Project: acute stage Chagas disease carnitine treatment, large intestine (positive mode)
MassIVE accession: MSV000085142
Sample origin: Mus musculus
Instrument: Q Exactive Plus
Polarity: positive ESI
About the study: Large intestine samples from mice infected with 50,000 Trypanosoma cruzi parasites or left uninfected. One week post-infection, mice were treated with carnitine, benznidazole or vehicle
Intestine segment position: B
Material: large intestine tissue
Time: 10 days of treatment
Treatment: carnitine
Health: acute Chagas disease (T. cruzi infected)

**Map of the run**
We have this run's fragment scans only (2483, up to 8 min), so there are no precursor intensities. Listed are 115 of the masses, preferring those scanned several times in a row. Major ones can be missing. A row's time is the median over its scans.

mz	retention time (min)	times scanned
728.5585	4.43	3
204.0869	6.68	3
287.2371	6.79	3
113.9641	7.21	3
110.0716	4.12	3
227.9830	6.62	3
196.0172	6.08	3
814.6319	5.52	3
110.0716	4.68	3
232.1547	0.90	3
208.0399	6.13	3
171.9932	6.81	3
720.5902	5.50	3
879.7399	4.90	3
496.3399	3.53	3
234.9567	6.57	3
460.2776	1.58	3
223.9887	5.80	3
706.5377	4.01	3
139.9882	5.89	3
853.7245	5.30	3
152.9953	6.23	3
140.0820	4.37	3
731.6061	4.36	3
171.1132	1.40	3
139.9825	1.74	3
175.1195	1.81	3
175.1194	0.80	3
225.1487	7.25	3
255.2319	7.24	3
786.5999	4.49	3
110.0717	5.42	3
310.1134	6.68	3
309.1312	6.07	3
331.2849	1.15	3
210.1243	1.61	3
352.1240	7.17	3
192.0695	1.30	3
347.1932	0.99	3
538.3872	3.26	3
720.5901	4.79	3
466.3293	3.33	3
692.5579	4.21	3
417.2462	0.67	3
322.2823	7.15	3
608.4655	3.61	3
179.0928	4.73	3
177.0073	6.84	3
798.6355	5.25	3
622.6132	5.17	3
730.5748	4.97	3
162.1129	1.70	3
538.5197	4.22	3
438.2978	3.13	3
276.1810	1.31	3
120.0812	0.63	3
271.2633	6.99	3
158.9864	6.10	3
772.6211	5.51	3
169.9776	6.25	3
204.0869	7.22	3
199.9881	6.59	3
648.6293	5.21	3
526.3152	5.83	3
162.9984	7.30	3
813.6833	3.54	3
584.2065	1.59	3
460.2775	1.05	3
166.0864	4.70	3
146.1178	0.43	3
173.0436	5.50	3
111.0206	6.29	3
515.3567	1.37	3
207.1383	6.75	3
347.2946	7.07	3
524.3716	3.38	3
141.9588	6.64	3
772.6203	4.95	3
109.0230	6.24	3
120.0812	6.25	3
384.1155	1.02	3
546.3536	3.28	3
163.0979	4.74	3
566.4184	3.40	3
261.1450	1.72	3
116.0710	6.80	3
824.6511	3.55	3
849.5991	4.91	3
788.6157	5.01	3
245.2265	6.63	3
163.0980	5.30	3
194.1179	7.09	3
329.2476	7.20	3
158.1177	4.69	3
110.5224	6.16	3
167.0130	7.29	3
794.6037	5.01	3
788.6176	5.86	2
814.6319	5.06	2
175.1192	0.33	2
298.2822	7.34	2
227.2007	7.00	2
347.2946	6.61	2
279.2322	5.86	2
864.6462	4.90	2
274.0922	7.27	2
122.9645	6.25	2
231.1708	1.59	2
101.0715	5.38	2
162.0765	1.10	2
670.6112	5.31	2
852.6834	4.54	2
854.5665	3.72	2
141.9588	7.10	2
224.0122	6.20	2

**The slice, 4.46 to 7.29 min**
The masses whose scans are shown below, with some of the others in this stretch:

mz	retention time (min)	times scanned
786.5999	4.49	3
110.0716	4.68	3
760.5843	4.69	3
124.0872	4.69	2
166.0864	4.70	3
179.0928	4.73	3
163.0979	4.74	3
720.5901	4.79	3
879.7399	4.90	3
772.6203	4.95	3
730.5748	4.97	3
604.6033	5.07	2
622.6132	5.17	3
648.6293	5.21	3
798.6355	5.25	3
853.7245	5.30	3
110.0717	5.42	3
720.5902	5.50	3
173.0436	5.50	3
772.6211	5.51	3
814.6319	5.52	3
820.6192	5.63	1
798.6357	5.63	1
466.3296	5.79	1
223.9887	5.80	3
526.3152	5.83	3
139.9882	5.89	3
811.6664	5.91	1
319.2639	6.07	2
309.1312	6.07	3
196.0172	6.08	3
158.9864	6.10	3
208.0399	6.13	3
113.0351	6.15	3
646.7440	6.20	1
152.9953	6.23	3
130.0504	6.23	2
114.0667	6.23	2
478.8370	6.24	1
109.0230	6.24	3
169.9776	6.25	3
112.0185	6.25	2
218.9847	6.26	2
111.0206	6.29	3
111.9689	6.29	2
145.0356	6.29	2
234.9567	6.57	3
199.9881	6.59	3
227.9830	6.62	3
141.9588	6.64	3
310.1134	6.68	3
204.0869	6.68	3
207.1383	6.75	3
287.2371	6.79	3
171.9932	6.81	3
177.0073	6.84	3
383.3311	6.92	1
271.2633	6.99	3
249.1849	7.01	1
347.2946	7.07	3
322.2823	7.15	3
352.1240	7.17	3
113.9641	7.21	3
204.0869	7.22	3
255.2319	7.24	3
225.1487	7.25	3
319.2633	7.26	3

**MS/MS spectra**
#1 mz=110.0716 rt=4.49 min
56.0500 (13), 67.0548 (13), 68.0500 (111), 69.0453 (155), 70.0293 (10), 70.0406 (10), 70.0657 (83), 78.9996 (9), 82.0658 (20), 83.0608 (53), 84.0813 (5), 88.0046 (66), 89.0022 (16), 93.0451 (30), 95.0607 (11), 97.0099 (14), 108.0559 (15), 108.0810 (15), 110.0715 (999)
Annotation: Ion formula C5H8N3+; adduct and structure open. Confidence 1.00.
Annotated peaks: 110.0715 precursor; 93.0451 C5H5N2+ (NH3 lost); 83.0608 C4H7N2+ (HCN lost); 70.0657 C4H8N+ (CN2 lost); 69.0453 C3H5N2+ (C2H3N lost); 68.0500 C4H6N+ (CH2N2 lost); 56.0500 C3H6N+ (C2H2N2 lost)

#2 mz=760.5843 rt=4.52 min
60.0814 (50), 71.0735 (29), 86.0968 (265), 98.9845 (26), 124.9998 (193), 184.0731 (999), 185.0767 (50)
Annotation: phosphatidylcholine; PC 34:1; C42H82NO8P; [M+H]+.
Annotated peaks: 184.0731 C5H15NO4P+; 124.9998 C2H6O4P+; 86.0968 C5H12N+; 60.0814 C3H10N+

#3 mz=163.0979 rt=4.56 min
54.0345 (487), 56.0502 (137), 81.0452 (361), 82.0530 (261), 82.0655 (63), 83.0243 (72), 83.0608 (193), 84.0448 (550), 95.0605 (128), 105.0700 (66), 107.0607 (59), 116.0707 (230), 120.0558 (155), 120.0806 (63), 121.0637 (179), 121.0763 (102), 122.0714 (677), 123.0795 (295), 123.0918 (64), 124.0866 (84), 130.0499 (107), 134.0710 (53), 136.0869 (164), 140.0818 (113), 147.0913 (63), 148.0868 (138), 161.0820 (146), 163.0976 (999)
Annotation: Ion formula C8H11N4+; adduct and structure open. Confidence 1.00.
Annotated peaks: 163.0976 precursor; 136.0869 C7H10N3+ (HCN lost); 134.0710 C7H8N3+ (CH3N lost); 124.0866 C6H10N3+ (C2HN lost); 123.0918 C7H11N2+ (CN2 lost); 123.0795 C6H9N3+•; 122.0714 C6H8N3+ (C2H3N lost); 121.0763 C7H9N2+ (CH2N2 lost); 121.0637 C6H7N3+•; 120.0558 C6H6N3+ (C2H5N lost); 107.0607 C6H7N2+ (C2H4N2 lost); 95.0605 C5H7N2+ (C3H4N2 lost); 83.0608 C4H7N2+ (C4H4N2 lost); 82.0655 C5H8N+ (C3H3N3 lost); 81.0452 C4H5N2+ (C4H6N2 lost); 56.0502 C3H6N+ (C5H5N3 lost); 54.0345 C3H4N+ (C5H7N3 lost)

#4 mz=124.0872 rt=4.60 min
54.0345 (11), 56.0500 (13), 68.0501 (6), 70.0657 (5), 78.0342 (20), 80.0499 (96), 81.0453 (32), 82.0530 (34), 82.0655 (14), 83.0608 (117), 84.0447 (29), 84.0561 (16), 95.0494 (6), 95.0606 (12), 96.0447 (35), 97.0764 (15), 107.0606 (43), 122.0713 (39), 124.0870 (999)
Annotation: Ion formula C6H10N3+; adduct and structure open. Confidence 1.00.
Annotated peaks: 124.0870 precursor; 107.0606 C6H7N2+ (NH3 lost); 97.0764 C5H9N2+ (HCN lost); 95.0606 C5H7N2+ (CH3N lost); 84.0561 C3H6N3+ (C3H4 lost); 83.0608 C4H7N2+ (C2H3N lost); 82.0655 C5H8N+ (CH2N2 lost); 81.0453 C4H5N2+ (C2H5N lost); 80.0499 C5H6N+ (CH4N2 lost); 78.0342 C5H4N+ (CH6N2 lost); 70.0657 C4H8N+ (C2H2N2 lost); 68.0501 C4H6N+ (C2H4N2 lost); 56.0500 C3H6N+ (C3H4N2 lost); 54.0345 C3H4N+ (C3H6N2 lost)

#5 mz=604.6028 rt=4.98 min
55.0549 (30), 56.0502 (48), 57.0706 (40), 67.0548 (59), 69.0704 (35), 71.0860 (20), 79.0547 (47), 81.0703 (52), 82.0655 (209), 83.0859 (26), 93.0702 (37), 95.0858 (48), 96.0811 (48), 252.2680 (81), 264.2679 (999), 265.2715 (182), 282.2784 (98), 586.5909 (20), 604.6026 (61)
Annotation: Ion formula C40H78NO2+; adduct and structure open. Confidence 1.00.
Annotated peaks: 604.6026 precursor; 282.2784 C18H36NO+; 264.2679 C18H34N+; 252.2680 C17H34N+; 96.0811 C6H10N+; 95.0858 C7H11+; 82.0655 C5H8N+; 81.0703 C6H9+; 79.0547 C6H7+; 67.0548 C5H7+; 57.0706 C4H9+; 56.0502 C3H6N+

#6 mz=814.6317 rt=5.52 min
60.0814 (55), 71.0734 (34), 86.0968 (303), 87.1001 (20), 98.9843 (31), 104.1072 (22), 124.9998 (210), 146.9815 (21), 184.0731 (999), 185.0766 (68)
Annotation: C46H89NO8P+; most likely C46H88NO8P as [M+H]+. No structure assigned. Confidence 0.99.
Annotated peaks: 184.0731 C5H15NO4P+; 124.9998 C2H6O4P+; 86.0968 C5H12N+; 60.0814 C3H10N+

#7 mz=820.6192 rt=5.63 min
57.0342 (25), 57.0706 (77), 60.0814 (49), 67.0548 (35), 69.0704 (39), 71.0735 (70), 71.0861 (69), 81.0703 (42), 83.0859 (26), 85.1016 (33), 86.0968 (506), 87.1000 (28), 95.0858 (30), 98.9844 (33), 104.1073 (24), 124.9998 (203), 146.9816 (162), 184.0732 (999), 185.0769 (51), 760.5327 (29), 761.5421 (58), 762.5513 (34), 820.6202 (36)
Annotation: Ion formula C46H88NNaO7P+; adduct and structure open. Confidence 0.97. Class: Glycerophospholipids. Another ion of the same compound would help confirm this.
Annotated peaks: 820.6202 precursor; 146.9816 C2H5NaO4P+; 86.0968 C5H12N+; 81.0703 C6H9+; 71.0861 C5H11+; 60.0814 C3H10N+; 57.0706 C4H9+

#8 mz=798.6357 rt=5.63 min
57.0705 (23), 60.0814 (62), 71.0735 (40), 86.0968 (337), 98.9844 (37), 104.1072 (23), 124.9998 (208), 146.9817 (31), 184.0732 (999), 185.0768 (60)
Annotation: Lipid PC O-38:3 (C46H88NO7P, [M+H]+); chains and positions are not fixed. Confidence 0.98.
Annotated peaks: 184.0732 C5H15NO4P+; 124.9998 C2H6O4P+; 86.0968 C5H12N+; 60.0814 C3H10N+

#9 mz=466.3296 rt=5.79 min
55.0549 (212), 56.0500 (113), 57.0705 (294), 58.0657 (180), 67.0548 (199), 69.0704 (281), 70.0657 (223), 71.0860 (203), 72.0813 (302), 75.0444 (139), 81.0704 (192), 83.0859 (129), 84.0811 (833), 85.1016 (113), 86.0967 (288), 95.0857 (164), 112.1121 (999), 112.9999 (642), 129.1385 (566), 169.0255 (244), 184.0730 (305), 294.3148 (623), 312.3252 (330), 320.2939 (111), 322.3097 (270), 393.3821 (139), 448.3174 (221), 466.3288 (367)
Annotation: Best formula C23H48NO6P as [M+H]+; not identified further.
Annotated peaks: 466.3288 precursor; 448.3174 C23H47NO5P+ (H2O lost); 322.3097 C21H40NO+; 320.2939 C21H38NO+; 294.3148 C20H40N+ (C3H9O6P lost); 184.0730 C5H15NO4P+; 169.0255 C4H10O5P+; 112.9999 CH6O4P+; 112.1121 C7H14N+; 95.0857 C7H11+; 86.0967 C5H12N+; 85.1016 C6H13+; 84.0811 C5H10N+; 83.0859 C6H11+; 81.0704 C6H9+; 75.0444 C3H7O2+; 72.0813 C4H10N+; 71.0860 C5H11+; 70.0657 C4H8N+; 69.0704 C5H9+; 67.0548 C5H7+; 58.0657 C3H8N+; 57.0705 C4H9+; 56.0500 C3H6N+; 55.0549 C4H7+

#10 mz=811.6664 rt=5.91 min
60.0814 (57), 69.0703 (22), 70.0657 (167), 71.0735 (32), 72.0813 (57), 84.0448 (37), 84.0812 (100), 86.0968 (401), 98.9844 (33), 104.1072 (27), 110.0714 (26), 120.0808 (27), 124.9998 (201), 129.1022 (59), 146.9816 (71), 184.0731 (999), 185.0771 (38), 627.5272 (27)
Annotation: Probably SM 42:3;O2, C47H91N2O6P, as [M+H]+. Confidence 0.75.
Annotated peaks: 184.0731 C5H15NO4P+; 129.1022 C6H13N2O+; 124.9998 C2H6O4P+; 86.0968 C5H12N+; 84.0812 C5H10N+; 72.0813 C4H10N+; 70.0657 C4H8N+; 60.0814 C3H10N+

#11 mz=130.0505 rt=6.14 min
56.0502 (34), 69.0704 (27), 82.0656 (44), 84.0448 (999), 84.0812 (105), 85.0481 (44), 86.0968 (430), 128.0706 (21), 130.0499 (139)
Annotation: Likely Pyroglutamic acid, O=C1CCC(C(=O)O)N1 or a close isomer (C5H7NO3, [M+H]+). Confidence 0.78. Class: Carboxylic acids and derivatives.
Ranked candidates for C5H7NO3 [M+H]+: Pyroglutamic acid, O=C1CCC(C(=O)O)N1, p=0.44; 4-hydroxy-2,3-dihydro-1H-pyrrole-2-carboxylic acid, O=C(O)C1CC(O)=CN1, p=0.03; none of these, p=0.53
Annotated peaks: 130.0499 precursor; 84.0448 C4H6NO+ (CH2O2 lost)

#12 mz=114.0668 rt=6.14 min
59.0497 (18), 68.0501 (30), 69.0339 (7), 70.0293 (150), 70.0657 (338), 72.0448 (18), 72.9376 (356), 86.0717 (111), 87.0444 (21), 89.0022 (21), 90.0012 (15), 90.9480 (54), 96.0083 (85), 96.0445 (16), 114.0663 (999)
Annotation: Best ion formula, uncertain: C4H8N3O+.

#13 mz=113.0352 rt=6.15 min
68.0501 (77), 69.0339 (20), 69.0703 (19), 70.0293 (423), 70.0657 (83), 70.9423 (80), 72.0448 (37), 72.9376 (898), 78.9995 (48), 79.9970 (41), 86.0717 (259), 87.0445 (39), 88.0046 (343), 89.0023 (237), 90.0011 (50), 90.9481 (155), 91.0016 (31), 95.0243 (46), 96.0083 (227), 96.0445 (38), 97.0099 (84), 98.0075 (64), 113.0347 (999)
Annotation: Ion formula C4H5N2O2+; adduct and structure open. Some main peaks are unassigned, so the spectrum may be mixed.

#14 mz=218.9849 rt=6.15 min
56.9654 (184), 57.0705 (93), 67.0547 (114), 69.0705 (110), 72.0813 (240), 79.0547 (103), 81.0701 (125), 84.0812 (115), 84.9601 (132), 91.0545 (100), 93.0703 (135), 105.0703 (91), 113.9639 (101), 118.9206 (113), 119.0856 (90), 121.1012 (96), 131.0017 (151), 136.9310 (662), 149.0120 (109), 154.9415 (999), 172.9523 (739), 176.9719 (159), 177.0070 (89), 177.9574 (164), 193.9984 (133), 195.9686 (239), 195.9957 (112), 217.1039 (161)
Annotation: Likely inorganic or metal-containing ion. A better scan would help confirm this. Confidence 0.77.

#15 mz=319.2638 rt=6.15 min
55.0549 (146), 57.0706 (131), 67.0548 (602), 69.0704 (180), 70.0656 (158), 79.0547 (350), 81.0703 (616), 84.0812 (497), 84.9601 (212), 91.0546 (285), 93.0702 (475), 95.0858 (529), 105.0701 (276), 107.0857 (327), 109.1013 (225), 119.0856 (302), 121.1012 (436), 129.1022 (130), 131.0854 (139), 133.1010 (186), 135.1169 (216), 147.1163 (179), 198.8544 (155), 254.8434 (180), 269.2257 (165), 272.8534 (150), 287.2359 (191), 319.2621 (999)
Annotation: By mass alone: 135.1169 C10H15+, 133.1010 C10H13+, 131.0854 C10H11+, 121.1012 C9H13+, 119.0856 C9H11+, 109.1013 C8H13+, 107.0857 C8H11+, 105.0701 C8H9+, 95.0858 C7H11+, 93.0702 C7H9+, 91.0546 C7H7+, 84.0812 C5H10N+, 81.0703 C6H9+, 79.0547 C6H7+, 70.0656 C4H8N+, 69.0704 C5H9+, 67.0548 C5H7+, 57.0706 C4H9+, 55.0549 C4H7+. Possible markers: 91.0546 (benzyl or tropylium), 84.0812 (lysine or pipecolate immonium), 70.0656 (proline immonium). No formula scored well. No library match.

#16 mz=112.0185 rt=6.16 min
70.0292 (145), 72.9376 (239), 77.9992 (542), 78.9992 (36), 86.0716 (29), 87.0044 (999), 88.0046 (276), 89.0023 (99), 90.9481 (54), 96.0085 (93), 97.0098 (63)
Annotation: No formula scored well. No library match.

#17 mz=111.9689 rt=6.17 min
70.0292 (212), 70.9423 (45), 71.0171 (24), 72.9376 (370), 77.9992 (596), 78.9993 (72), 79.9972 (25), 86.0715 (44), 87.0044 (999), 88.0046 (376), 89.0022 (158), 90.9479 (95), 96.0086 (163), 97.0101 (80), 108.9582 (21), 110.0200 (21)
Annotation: No formula scored well. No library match.

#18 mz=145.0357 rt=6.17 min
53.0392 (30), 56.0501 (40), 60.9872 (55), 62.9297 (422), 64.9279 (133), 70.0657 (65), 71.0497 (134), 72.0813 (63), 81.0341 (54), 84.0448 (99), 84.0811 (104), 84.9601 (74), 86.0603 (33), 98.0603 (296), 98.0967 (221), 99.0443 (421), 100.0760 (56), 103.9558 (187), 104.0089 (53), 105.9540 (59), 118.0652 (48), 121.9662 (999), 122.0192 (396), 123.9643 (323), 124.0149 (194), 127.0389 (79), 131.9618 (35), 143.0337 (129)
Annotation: Likely inorganic or metal-containing ion. A better scan would help confirm this. Confidence 0.74.

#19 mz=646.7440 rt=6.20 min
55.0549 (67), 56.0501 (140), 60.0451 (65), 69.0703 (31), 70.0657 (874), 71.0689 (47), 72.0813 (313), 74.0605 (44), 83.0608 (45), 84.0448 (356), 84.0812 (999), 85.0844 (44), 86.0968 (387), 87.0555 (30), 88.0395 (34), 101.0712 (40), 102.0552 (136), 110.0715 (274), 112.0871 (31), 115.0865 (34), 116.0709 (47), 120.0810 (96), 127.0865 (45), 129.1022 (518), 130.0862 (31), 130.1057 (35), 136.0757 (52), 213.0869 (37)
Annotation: By mass alone: 120.0810 C8H10N+, 110.0715 C5H8N3+, 102.0552 C4H8NO2+, 86.0968 C5H12N+, 84.0812 C5H10N+, 84.0448 C4H6NO+, 72.0813 C4H10N+, 70.0657 C4H8N+, 60.0451 C2H6NO+, 56.0501 C3H6N+, 55.0549 C4H7+. Possible markers: 110.0715 (histidine immonium), 86.0968 (leucine or isoleucine immonium), 84.0812 (lysine or pipecolate immonium). No formula scored well. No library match.

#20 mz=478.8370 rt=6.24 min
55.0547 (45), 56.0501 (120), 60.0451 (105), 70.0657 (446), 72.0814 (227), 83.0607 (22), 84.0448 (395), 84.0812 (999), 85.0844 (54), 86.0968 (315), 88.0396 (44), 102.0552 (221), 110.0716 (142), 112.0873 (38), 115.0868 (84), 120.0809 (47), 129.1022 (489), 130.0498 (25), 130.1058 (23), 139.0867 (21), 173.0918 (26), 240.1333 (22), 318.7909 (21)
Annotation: By mass alone: 115.0868 C5H11N2O+, 110.0716 C5H8N3+, 102.0552 C4H8NO2+, 86.0968 C5H12N+, 84.0812 C5H10N+, 84.0448 C4H6NO+, 72.0814 C4H10N+, 70.0657 C4H8N+, 60.0451 C2H6NO+, 56.0501 C3H6N+. Possible markers: 86.0968 (leucine or isoleucine immonium), 84.0812 (lysine or pipecolate immonium), 84.0448 (glutamate or glutamine fragment). No formula scored well. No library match.

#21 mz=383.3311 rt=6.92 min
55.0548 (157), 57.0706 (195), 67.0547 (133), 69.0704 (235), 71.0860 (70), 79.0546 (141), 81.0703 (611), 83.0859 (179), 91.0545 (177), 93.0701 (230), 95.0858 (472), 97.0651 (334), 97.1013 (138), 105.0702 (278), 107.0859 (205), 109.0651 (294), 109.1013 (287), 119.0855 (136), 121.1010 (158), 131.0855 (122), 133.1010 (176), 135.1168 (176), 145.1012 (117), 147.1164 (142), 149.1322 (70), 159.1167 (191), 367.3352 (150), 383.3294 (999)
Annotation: Ion formula C27H43O+; adduct and structure open. Confidence 0.99.
Annotated peaks: 383.3294 precursor; 159.1167 C12H15+; 149.1322 C11H17+; 147.1164 C11H15+; 145.1012 C11H13+; 135.1168 C10H15+; 133.1010 C10H13+; 131.0855 C10H11+; 121.1010 C9H13+; 119.0855 C9H11+; 109.1013 C8H13+; 109.0651 C7H9O+; 107.0859 C8H11+; 105.0702 C8H9+; 97.1013 C7H13+; 97.0651 C6H9O+; 95.0858 C7H11+; 93.0701 C7H9+; 91.0545 C7H7+; 83.0859 C6H11+; 81.0703 C6H9+; 79.0546 C6H7+; 71.0860 C5H11+; 69.0704 C5H9+; 67.0547 C5H7+; 57.0706 C4H9+; 55.0548 C4H7+

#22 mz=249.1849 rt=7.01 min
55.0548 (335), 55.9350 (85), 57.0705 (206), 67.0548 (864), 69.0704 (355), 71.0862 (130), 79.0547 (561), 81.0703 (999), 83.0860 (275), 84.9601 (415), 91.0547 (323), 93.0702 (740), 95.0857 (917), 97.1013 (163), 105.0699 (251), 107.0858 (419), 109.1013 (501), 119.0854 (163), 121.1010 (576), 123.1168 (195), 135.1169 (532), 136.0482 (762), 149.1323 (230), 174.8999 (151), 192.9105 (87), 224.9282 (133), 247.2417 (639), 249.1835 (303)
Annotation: Ion formula C16H25O2+; adduct and structure open. Confidence 1.00.
Annotated peaks: 249.1835 precursor; 149.1323 C11H17+ (C5H8O2 lost); 135.1169 C10H15+ (C6H10O2 lost); 123.1168 C9H15+ (C7H10O2 lost); 121.1010 C9H13+ (C7H12O2 lost); 119.0854 C9H11+ (C7H14O2 lost); 109.1013 C8H13+ (C8H12O2 lost); 107.0858 C8H11+ (C8H14O2 lost); 105.0699 C8H9+ (C8H16O2 lost); 97.1013 C7H13+ (C9H12O2 lost); 95.0857 C7H11+ (C9H14O2 lost); 93.0702 C7H9+ (C9H16O2 lost); 91.0547 C7H7+ (C9H18O2 lost); 83.0860 C6H11+ (C10H14O2 lost); 81.0703 C6H9+ (C10H16O2 lost); 79.0547 C6H7+ (C10H18O2 lost); 71.0862 C5H11+ (C11H14O2 lost); 69.0704 C5H9+ (C11H16O2 lost); 67.0548 C5H7+ (C11H18O2 lost); 57.0705 C4H9+ (C12H16O2 lost); 55.0548 C4H7+ (C12H18O2 lost)

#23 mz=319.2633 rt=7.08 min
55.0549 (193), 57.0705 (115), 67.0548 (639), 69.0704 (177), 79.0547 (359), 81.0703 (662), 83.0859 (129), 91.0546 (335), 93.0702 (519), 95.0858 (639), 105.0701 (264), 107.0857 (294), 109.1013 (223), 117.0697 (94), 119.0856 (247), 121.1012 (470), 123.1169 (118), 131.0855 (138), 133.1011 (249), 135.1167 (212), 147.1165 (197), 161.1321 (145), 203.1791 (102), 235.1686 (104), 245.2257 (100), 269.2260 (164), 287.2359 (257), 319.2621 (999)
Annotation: Ion formula C21H35O2+; adduct and structure open. Confidence 1.00.
Annotated peaks: 319.2621 precursor; 269.2260 C20H29+; 245.2257 C18H29+ (C3H6O2 lost); 235.1686 C15H23O2+ (C6H12 lost); 203.1791 C15H23+ (C6H12O2 lost); 161.1321 C12H17+ (C9H18O2 lost); 147.1165 C11H15+ (C10H20O2 lost); 135.1167 C10H15+ (C11H20O2 lost); 133.1011 C10H13+ (C11H22O2 lost); 131.0855 C10H11+ (C11H24O2 lost); 123.1169 C9H15+ (C12H20O2 lost); 121.1012 C9H13+ (C12H22O2 lost); 119.0856 C9H11+; 117.0697 C9H9+; 109.1013 C8H13+; 107.0857 C8H11+; 105.0701 C8H9+; 95.0858 C7H11+; 93.0702 C7H9+; 91.0546 C7H7+; 83.0859 C6H11+; 81.0703 C6H9+; 79.0547 C6H7+; 69.0704 C5H9+; 67.0548 C5H7+; 57.0705 C4H9+; 55.0549 C4H7+

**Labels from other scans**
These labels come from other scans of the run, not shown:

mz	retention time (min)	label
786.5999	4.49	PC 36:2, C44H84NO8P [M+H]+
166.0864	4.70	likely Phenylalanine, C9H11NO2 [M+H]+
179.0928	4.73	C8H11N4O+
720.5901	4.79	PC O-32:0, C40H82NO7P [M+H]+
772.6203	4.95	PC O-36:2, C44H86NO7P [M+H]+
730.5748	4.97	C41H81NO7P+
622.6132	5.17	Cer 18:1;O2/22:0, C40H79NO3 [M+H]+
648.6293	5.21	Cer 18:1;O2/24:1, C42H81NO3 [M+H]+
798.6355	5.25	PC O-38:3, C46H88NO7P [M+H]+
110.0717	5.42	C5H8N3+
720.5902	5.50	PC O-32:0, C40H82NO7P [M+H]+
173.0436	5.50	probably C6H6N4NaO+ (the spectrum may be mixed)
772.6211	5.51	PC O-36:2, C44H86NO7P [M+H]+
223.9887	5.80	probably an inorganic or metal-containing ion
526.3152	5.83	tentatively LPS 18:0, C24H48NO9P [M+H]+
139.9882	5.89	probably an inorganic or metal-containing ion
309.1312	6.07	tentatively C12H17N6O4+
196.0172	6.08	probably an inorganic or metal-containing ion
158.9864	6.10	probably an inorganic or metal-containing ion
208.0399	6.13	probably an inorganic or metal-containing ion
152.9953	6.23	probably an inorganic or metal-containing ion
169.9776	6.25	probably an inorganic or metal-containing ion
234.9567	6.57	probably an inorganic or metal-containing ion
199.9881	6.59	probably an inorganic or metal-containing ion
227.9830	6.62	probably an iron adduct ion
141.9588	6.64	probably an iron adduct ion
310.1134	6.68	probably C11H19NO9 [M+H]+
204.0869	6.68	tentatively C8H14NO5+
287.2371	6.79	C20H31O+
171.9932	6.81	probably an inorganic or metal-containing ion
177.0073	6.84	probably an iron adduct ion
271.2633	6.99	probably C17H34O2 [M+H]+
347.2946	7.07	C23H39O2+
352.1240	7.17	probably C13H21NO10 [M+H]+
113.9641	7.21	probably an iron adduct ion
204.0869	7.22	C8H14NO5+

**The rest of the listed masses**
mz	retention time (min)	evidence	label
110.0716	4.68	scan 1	C5H8N3+
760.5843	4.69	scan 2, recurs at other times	PC 34:1, C42H82NO8P [M+H]+ (perhaps background, or a peak's tail)
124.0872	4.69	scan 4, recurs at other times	C6H10N3+ (perhaps background, or a peak's tail)
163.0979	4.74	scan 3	C8H11N4+
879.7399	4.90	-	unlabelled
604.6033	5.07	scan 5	C40H78NO2+
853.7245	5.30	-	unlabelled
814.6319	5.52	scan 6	probably C46H88NO8P [M+H]+
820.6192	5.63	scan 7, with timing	probably [M+Na]+ of the molecule that gives 798.6357 (PC O-38:3)
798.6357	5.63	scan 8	PC O-38:3, C46H88NO7P [M+H]+
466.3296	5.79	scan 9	probably C23H48NO6P [M+H]+
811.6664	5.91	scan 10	likely SM 42:3;O2, C47H91N2O6P [M+H]+
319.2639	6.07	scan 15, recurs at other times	unlabelled (perhaps background, or a peak's tail)
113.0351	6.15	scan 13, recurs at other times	probably C4H5N2O2+ (the spectrum may be mixed) (perhaps background, or a peak's tail)
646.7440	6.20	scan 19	unlabelled
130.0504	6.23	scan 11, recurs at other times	likely Pyroglutamic acid or an isomer, C5H7NO3 [M+H]+ (perhaps background, or a peak's tail)
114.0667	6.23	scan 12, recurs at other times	tentatively C4H8N3O+ (perhaps background, or a peak's tail)
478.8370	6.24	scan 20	unlabelled
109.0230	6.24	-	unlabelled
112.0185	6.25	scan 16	unlabelled
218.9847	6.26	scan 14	probably an inorganic or metal-containing ion
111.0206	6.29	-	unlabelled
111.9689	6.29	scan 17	unlabelled
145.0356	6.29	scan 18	probably an inorganic or metal-containing ion
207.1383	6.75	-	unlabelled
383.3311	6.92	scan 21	C27H43O+
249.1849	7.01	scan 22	C16H25O2+
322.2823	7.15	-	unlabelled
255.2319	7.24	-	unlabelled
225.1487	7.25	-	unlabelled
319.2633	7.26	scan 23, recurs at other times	C21H35O2+ (perhaps background, or a peak's tail)

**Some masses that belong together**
- At 5.63 min, 2 masses probably come from one molecule, PC O-38:3 (C46H88NO7P): 798.6357 [M+H]+ and 820.6192 [M+Na]+.